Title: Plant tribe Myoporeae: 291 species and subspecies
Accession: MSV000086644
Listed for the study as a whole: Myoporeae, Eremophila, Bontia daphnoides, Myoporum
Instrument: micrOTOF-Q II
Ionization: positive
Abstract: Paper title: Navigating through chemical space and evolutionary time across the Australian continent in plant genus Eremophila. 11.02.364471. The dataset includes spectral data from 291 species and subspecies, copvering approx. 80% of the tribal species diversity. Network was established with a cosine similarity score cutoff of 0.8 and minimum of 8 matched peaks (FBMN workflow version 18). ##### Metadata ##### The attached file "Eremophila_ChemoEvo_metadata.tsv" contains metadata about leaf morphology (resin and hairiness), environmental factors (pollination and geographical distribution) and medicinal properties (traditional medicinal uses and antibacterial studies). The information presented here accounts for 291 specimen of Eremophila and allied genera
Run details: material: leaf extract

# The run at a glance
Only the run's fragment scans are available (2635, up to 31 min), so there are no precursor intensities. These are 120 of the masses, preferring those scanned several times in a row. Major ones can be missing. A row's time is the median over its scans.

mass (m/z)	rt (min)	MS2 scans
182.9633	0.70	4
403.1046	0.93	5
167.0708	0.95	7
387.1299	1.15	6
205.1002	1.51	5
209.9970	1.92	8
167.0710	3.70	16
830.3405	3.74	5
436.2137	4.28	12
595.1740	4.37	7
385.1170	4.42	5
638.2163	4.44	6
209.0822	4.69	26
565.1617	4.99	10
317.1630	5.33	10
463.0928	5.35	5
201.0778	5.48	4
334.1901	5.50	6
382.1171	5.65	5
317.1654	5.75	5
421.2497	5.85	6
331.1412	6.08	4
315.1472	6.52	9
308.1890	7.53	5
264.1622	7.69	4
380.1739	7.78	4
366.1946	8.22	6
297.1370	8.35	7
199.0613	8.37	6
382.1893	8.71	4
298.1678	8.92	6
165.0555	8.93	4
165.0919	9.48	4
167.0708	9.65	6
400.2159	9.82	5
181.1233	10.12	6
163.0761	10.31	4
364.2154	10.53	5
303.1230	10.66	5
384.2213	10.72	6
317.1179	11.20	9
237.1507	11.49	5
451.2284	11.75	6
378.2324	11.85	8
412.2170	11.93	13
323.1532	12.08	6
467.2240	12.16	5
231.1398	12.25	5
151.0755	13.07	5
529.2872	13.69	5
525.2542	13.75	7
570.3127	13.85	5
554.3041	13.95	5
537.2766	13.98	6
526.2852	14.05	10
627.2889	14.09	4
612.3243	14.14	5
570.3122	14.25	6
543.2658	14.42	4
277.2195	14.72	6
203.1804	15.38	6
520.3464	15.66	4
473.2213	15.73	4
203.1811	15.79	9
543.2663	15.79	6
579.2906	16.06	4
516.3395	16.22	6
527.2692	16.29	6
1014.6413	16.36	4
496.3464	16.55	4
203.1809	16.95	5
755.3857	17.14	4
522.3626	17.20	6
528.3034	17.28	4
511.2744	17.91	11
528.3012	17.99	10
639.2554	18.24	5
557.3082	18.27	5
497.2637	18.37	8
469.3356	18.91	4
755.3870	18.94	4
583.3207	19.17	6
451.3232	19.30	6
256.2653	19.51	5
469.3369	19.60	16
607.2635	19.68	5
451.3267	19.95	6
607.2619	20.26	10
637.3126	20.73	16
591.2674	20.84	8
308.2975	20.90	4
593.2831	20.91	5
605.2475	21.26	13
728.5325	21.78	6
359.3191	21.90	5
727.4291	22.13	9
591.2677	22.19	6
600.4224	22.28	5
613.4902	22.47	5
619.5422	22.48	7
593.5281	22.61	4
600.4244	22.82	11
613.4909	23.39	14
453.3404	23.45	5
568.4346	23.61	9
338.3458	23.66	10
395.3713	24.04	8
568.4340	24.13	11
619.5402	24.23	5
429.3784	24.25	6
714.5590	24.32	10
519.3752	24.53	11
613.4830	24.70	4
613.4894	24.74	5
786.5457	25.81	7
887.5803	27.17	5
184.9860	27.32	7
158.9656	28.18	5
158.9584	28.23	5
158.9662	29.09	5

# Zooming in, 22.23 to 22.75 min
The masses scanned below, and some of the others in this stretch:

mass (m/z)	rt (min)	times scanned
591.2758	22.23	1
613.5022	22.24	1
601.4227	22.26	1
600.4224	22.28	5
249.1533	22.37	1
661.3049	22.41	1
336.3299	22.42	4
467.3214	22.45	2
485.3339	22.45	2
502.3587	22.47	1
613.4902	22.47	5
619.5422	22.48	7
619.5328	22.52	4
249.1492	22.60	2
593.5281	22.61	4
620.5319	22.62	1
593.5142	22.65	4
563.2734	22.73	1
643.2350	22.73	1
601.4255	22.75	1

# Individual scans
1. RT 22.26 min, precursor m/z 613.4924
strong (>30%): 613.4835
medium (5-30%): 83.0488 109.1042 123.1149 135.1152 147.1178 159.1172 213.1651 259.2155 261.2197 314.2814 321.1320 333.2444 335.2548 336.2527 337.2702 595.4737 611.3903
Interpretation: Ion C39H65O5+, likely [M+H]+ of C39H64O5; structure open. A better scan would help confirm this. (p = 0.78).
Fragment ions:
  m/z 83.0488 C5H7O+
  m/z 135.1152 C10H15+
  m/z 147.1178 C11H15+
  m/z 159.1172 C12H15+
  m/z 213.1651 C16H21+
  m/z 261.2197 C18H29O+
  m/z 333.2444 C21H33O3+
  m/z 335.2548 C21H35O3+
  m/z 337.2702 C21H37O3+
  m/z 595.4737 C39H63O4+
  m/z 613.4835 C39H65O5+ precursor

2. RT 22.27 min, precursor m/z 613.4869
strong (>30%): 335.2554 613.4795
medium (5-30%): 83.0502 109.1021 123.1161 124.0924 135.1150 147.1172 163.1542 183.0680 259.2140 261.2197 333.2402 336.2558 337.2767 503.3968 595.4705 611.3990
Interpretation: Ion C39H65O5+, likely [M+H]+ of C39H64O5; structure open.

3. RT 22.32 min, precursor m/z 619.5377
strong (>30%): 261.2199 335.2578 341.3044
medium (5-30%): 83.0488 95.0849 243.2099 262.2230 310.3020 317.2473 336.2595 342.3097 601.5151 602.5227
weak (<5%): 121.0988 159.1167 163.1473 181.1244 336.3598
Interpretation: Ion C39H71O5+, likely [M+H]+ of C39H70O5; structure open. (p = 0.97).
Fragment ions:
  m/z 83.0488 C5H7O+
  m/z 95.0849 C7H11+
  m/z 159.1167 C12H15+
  m/z 163.1473 C12H19+
  m/z 243.2099 C18H27+
  m/z 261.2199 C18H29O+
  m/z 317.2473 C21H33O2+
  m/z 335.2578 C21H35O3+
  m/z 341.3044 C21H41O3+
  m/z 601.5151 C39H69O4+

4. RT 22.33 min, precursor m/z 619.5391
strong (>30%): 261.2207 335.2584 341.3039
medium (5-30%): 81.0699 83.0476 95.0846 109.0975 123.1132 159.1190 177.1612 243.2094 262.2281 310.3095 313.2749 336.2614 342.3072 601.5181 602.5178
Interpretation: Ion C39H71O5+, likely [M+H]+ of C39H70O5; structure open. (p = 0.97).
Fragment ions:
  m/z 81.0699 C6H9+
  m/z 83.0476 C5H7O+
  m/z 95.0846 C7H11+
  m/z 243.2094 C18H27+
  m/z 261.2207 C18H29O+
  m/z 313.2749 C19H37O3+
  m/z 335.2584 C21H35O3+
  m/z 341.3039 C21H41O3+
  m/z 601.5181 C39H69O4+

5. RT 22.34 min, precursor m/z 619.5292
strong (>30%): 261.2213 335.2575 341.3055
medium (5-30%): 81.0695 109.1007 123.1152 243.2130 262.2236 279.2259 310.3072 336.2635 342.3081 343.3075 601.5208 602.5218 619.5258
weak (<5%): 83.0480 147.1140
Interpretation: Ion C39H71O5+, likely [M+H]+ of C39H70O5; structure open. (p = 0.96).
Fragment ions:
  m/z 81.0695 C6H9+
  m/z 83.0480 C5H7O+
  m/z 109.1007 C8H13+
  m/z 123.1152 C9H15+
  m/z 261.2213 C18H29O+
  m/z 335.2575 C21H35O3+
  m/z 341.3055 C21H41O3+
  m/z 601.5208 C39H69O4+
  m/z 619.5258 C39H71O5+ precursor

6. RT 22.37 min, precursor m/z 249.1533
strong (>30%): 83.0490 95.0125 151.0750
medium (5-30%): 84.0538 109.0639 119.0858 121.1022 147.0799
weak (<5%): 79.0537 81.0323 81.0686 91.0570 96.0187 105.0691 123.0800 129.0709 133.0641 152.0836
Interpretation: Unassigned.

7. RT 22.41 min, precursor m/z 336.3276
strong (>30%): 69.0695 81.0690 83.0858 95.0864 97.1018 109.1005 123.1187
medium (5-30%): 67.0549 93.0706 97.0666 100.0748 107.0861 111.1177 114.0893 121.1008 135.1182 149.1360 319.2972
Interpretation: Ion formula C22H42NO+; adduct and structure open. (p = 0.97).
Fragment ions:
  m/z 67.0549 C5H7+
  m/z 69.0695 C5H9+
  m/z 81.0690 C6H9+
  m/z 83.0858 C6H11+
  m/z 93.0706 C7H9+
  m/z 95.0864 C7H11+
  m/z 97.1018 C7H13+
  m/z 100.0748 C5H10NO+
  m/z 107.0861 C8H11+
  m/z 109.1005 C8H13+
  m/z 111.1177 C8H15+
  m/z 121.1008 C9H13+
  m/z 319.2972 C22H39O+

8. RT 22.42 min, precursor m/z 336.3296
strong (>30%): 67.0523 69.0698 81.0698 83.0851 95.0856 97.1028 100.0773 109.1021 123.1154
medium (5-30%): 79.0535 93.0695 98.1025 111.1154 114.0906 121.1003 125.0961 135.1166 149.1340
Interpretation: A weak lead: FA 22:2 amide, C22H41NO, [M+H]+. (p = 0.59).
Fragment ions:
  m/z 69.0698 C5H9+
  m/z 79.0535 C6H7+
  m/z 81.0698 C6H9+
  m/z 83.0851 C6H11+
  m/z 93.0695 C7H9+
  m/z 95.0856 C7H11+
  m/z 109.1021 C8H13+
  m/z 111.1154 C8H15+
  m/z 114.0906 C6H12NO+
  m/z 121.1003 C9H13+
  m/z 123.1154 C9H15+
  m/z 125.0961 C8H13O+
  m/z 135.1166 C10H15+

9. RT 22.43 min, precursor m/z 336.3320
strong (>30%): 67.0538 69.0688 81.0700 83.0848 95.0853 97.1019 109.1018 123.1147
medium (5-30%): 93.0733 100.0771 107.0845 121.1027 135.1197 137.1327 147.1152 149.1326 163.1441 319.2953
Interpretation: Ion formula probably C22H42NO+. (p = 0.80).
Fragment ions:
  m/z 67.0538 C5H7+
  m/z 69.0688 C5H9+
  m/z 81.0700 C6H9+
  m/z 83.0848 C6H11+
  m/z 95.0853 C7H11+
  m/z 97.1019 C7H13+
  m/z 107.0845 C8H11+
  m/z 109.1018 C8H13+
  m/z 137.1327 C10H17+
  m/z 147.1152 C11H15+
  m/z 149.1326 C11H17+

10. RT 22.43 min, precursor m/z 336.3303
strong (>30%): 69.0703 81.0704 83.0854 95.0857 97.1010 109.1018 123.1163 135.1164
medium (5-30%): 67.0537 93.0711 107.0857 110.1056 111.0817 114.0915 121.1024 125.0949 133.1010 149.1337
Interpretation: Ion formula probably C22H42NO+. (p = 0.80).
Fragment ions:
  m/z 67.0537 C5H7+
  m/z 69.0703 C5H9+
  m/z 81.0704 C6H9+
  m/z 83.0854 C6H11+
  m/z 93.0711 C7H9+
  m/z 95.0857 C7H11+
  m/z 97.1010 C7H13+
  m/z 107.0857 C8H11+
  m/z 109.1018 C8H13+
  m/z 111.0817 C7H11O+
  m/z 114.0915 C6H12NO+
  m/z 121.1024 C9H13+
  m/z 123.1163 C9H15+
  m/z 125.0949 C8H13O+
  m/z 133.1010 C10H13+
  m/z 135.1164 C10H15+
  m/z 149.1337 C11H17+

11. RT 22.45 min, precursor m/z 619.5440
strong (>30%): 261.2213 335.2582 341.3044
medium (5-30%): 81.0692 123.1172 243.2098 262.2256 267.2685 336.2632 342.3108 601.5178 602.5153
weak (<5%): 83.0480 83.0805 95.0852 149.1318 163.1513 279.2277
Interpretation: Ranked ion formulas (unconfirmed): C38H71N2O4+, score 0.40. Fragments with one fitting formula: 123.1172 C9H15+.

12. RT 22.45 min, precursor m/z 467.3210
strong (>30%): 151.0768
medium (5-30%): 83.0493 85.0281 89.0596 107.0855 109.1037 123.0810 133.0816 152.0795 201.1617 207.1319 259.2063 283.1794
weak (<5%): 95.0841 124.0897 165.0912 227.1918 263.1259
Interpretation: Fragments with one fitting formula: 107.0855 C8H11+, 89.0596 C4H9O2+.

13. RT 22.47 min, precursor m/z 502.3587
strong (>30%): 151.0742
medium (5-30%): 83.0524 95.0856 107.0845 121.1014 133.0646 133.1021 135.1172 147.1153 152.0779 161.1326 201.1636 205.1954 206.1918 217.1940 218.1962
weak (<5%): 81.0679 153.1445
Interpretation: Fragments with one fitting formula: 161.1326 C12H17+, 135.1172 C10H15+, 121.1014 C9H13+, 95.0856 C7H11+.

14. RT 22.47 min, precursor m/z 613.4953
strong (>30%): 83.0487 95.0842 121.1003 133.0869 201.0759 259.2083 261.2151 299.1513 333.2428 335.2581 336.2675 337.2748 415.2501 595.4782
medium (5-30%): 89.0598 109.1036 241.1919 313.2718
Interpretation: Precursor loses H2O to 595.4782. Fragments with one fitting formula: 89.0598 C4H9O2+. Often a marker: 89.0598 (polyethylene glycol unit); isomers are possible.

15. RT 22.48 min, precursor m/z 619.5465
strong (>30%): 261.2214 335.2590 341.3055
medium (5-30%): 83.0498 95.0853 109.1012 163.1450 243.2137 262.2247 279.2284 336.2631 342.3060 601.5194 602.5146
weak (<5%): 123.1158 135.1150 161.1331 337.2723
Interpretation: Precursor loses NH3 to 602.5146. Fragments with one fitting formula: 109.1012 C8H13+, 95.0853 C7H11+.

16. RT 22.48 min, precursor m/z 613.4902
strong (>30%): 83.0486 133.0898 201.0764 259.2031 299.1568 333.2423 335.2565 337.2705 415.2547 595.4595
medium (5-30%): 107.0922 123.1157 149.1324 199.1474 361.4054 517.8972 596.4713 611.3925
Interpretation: Fragments with one fitting formula: 149.1324 C11H17+.

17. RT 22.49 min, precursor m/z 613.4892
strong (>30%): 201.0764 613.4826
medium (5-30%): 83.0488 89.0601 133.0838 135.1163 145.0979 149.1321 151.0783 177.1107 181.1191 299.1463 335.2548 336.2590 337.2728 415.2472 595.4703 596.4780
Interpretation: Ion formula probably C39H65O5+. (p = 0.58).
Fragment ions:
  m/z 83.0488 C5H7O+
  m/z 135.1163 C10H15+
  m/z 149.1321 C11H17+
  m/z 201.0764 C9H13O5+
  m/z 335.2548 C21H35O3+
  m/z 337.2728 C21H37O3+
  m/z 415.2472 C25H35O5+
  m/z 595.4703 C39H63O4+
  m/z 613.4826 C39H65O5+ precursor

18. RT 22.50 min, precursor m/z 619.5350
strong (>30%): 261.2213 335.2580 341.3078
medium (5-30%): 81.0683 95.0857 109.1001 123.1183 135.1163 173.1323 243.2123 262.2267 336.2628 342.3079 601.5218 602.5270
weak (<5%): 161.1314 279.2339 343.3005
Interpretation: Ion formula C39H71O5+; adduct and structure open. (p = 1.00).
Fragment ions:
  m/z 81.0683 C6H9+
  m/z 95.0857 C7H11+
  m/z 109.1001 C8H13+
  m/z 135.1163 C10H15+
  m/z 161.1314 C12H17+
  m/z 173.1323 C13H17+
  m/z 243.2123 C18H27+
  m/z 261.2213 C18H29O+
  m/z 335.2580 C21H35O3+
  m/z 343.3005 C24H39O+
  m/z 601.5218 C39H69O4+

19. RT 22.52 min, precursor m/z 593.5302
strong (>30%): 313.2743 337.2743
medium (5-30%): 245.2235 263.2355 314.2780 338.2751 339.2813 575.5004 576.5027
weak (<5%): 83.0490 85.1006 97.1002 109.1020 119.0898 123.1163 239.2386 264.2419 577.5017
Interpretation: Ranked ion formulas (unconfirmed): C36H69N2O4+, score 0.77. Assuming C36H69N2O4+: peaks explained: 337.2743 C21H37O3+, 313.2743 C19H37O3+, 263.2355 C18H31O+, 97.1002 C7H13+.

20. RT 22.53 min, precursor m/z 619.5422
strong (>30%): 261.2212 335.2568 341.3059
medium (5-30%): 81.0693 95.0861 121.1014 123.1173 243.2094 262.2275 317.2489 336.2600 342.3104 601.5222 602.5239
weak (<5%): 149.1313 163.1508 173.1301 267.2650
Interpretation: Fragments with one fitting formula: 123.1173 C9H15+, 121.1014 C9H13+, 95.0861 C7H11+.

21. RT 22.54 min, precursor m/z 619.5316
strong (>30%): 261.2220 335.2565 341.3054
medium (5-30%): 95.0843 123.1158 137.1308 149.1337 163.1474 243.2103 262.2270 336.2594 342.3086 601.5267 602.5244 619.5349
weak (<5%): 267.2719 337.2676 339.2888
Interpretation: Ion formula probably C39H71O5+.
Fragment ions:
  m/z 95.0843 C7H11+
  m/z 123.1158 C9H15+
  m/z 137.1308 C10H17+
  m/z 149.1337 C11H17+
  m/z 163.1474 C12H19+
  m/z 243.2103 C18H27+
  m/z 261.2220 C18H29O+
  m/z 335.2565 C21H35O3+
  m/z 339.2888 C21H39O3+
  m/z 341.3054 C21H41O3+
  m/z 619.5349 C39H71O5+ precursor

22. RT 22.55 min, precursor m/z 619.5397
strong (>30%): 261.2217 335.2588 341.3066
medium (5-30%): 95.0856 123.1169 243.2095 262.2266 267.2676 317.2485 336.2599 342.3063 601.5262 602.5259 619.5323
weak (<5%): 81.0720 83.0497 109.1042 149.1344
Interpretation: Ion formula probably C39H71O5+.
Fragment ions:
  m/z 95.0856 C7H11+
  m/z 123.1169 C9H15+
  m/z 243.2095 C18H27+
  m/z 261.2217 C18H29O+
  m/z 267.2676 C18H35O+
  m/z 317.2485 C21H33O2+
  m/z 335.2588 C21H35O3+
  m/z 341.3066 C21H41O3+
  m/z 619.5323 C39H71O5+ precursor

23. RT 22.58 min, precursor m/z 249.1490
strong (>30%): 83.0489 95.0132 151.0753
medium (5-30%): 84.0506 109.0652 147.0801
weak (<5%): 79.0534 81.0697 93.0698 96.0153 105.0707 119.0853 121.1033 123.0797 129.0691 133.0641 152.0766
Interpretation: Ion C15H21O3+, likely [M+H]+ of C15H20O3; structure open. (p = 0.93).
Candidates for C15H20O3 [M+H]+, with the chance of each:
  Dehydrongaione, CC(C)=CC(=O)CC1(C)CCC(c2ccoc2)O1, p=24%
  1-(furan-3-yl)-4,8-dimethylnon-7-ene-1,6-dione, CC(C)=CC(=O)CC(C)CCC(=O)c1ccoc1, p=8%
  CC(C)=CC(=O)C1C(C)CCC1(O)c1ccoc1, p=7%
  other, p=61%
Fragment ions:
  m/z 83.0489 C5H7O+
  m/z 95.0132 C5H3O2+
  m/z 109.0652 C7H9O+
  m/z 147.0801 C10H11O+
  m/z 151.0753 C9H11O2+

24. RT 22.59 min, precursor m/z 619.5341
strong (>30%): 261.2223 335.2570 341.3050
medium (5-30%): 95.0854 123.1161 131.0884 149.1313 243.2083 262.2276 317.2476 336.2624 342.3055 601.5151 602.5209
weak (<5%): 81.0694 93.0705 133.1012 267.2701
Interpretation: Ion formula probably C39H71O5+.
Fragment ions:
  m/z 81.0694 C6H9+
  m/z 93.0705 C7H9+
  m/z 95.0854 C7H11+
  m/z 123.1161 C9H15+
  m/z 133.1012 C10H13+
  m/z 149.1313 C11H17+
  m/z 243.2083 C18H27+
  m/z 261.2223 C18H29O+
  m/z 267.2701 C18H35O+
  m/z 317.2476 C21H33O2+
  m/z 335.2570 C21H35O3+
  m/z 341.3050 C21H41O3+
  m/z 601.5151 C39H69O4+

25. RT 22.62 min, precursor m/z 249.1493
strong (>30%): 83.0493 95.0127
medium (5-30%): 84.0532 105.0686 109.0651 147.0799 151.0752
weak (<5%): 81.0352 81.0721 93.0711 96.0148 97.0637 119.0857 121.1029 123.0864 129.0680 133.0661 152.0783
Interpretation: Ion C15H21O3+, likely [M+H]+ of C15H20O3; structure open. (p = 0.93).
Candidates for C15H20O3 [M+H]+, with the chance of each:
  Dehydrongaione, CC(C)=CC(=O)CC1(C)CCC(c2ccoc2)O1, p=24%
  1-(furan-3-yl)-4,8-dimethylnon-7-ene-1,6-dione, CC(C)=CC(=O)CC(C)CCC(=O)c1ccoc1, p=8%
  CC(C)=CC(=O)C1C(C)CCC1(O)c1ccoc1, p=7%
  other, p=61%
Fragment ions:
  m/z 83.0493 C5H7O+
  m/z 95.0127 C5H3O2+
  m/z 105.0686 C8H9+
  m/z 109.0651 C7H9O+
  m/z 147.0799 C10H11O+
  m/z 151.0752 C9H11O2+

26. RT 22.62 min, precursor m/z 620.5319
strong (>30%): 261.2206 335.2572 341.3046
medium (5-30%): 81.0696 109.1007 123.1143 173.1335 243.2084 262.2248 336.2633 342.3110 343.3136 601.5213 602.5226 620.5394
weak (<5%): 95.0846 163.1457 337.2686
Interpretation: Ion formula probably C39H71O5+.

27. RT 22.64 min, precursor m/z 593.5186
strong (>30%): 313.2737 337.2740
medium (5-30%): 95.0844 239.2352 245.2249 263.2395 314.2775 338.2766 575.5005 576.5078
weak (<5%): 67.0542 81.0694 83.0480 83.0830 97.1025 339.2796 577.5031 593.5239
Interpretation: Ion C37H69O5+, likely [M+H]+ of C37H68O5; structure open. (p = 0.99). Class: Glycerolipids.
Fragment ions:
  m/z 95.0844 C7H11+
  m/z 239.2352 C16H31O+
  m/z 245.2249 C18H29+
  m/z 313.2737 C19H37O3+
  m/z 337.2740 C21H37O3+
  m/z 575.5005 C37H67O4+

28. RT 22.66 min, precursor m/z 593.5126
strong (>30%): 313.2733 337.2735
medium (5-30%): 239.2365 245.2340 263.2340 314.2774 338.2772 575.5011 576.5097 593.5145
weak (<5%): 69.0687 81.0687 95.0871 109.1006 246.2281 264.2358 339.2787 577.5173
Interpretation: Ion C37H69O5+, likely [M+H]+ of C37H68O5; structure open. (p = 0.99).
Fragment ions:
  m/z 109.1006 C8H13+
  m/z 239.2365 C16H31O+
  m/z 263.2340 C18H31O+
  m/z 313.2733 C19H37O3+
  m/z 337.2735 C21H37O3+
  m/z 575.5011 C37H67O4+
  m/z 593.5145 C37H69O5+ precursor

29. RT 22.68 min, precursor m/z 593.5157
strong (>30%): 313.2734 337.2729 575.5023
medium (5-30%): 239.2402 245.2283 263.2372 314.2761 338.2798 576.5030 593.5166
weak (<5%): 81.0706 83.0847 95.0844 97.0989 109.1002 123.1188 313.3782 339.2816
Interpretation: Ion C37H69O5+, likely [M+H]+ of C37H68O5; structure open. (p = 0.99).
Fragment ions:
  m/z 109.1002 C8H13+
  m/z 263.2372 C18H31O+
  m/z 313.2734 C19H37O3+
  m/z 337.2729 C21H37O3+
  m/z 575.5023 C37H67O4+
  m/z 593.5166 C37H69O5+ precursor

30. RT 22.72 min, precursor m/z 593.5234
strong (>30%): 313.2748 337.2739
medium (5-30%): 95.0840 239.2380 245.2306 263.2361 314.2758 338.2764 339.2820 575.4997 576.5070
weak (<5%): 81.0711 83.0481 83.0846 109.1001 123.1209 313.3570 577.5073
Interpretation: Ion C37H69O5+, likely [M+H]+ of C37H68O5; structure open. (p = 0.99).
Fragment ions:
  m/z 95.0840 C7H11+
  m/z 239.2380 C16H31O+
  m/z 263.2361 C18H31O+
  m/z 313.2748 C19H37O3+
  m/z 337.2739 C21H37O3+
  m/z 575.4997 C37H67O4+

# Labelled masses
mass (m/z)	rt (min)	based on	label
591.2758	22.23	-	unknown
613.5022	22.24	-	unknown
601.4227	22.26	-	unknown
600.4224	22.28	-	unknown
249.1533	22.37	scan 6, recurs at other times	unknown (perhaps background, or a peak's tail)
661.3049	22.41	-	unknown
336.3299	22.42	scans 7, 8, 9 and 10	tentatively FA 22:2 amide, C22H41NO [M+H]+, usually a lab contaminant
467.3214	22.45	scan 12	unknown
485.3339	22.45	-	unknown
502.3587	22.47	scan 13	unknown
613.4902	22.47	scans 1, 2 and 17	probably C39H64O5 [M+H]+
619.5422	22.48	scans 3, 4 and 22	probably C39H70O5 [M+H]+
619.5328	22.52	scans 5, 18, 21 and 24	probably C39H70O5 [M+H]+
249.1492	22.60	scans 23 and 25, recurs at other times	probably C15H20O3 [M+H]+ (perhaps background, or a peak's tail)
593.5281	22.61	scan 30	probably C37H68O5 [M+H]+
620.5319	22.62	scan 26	perhaps an isotope peak of C39H71O5+
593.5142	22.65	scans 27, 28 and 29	probably C37H68O5 [M+H]+
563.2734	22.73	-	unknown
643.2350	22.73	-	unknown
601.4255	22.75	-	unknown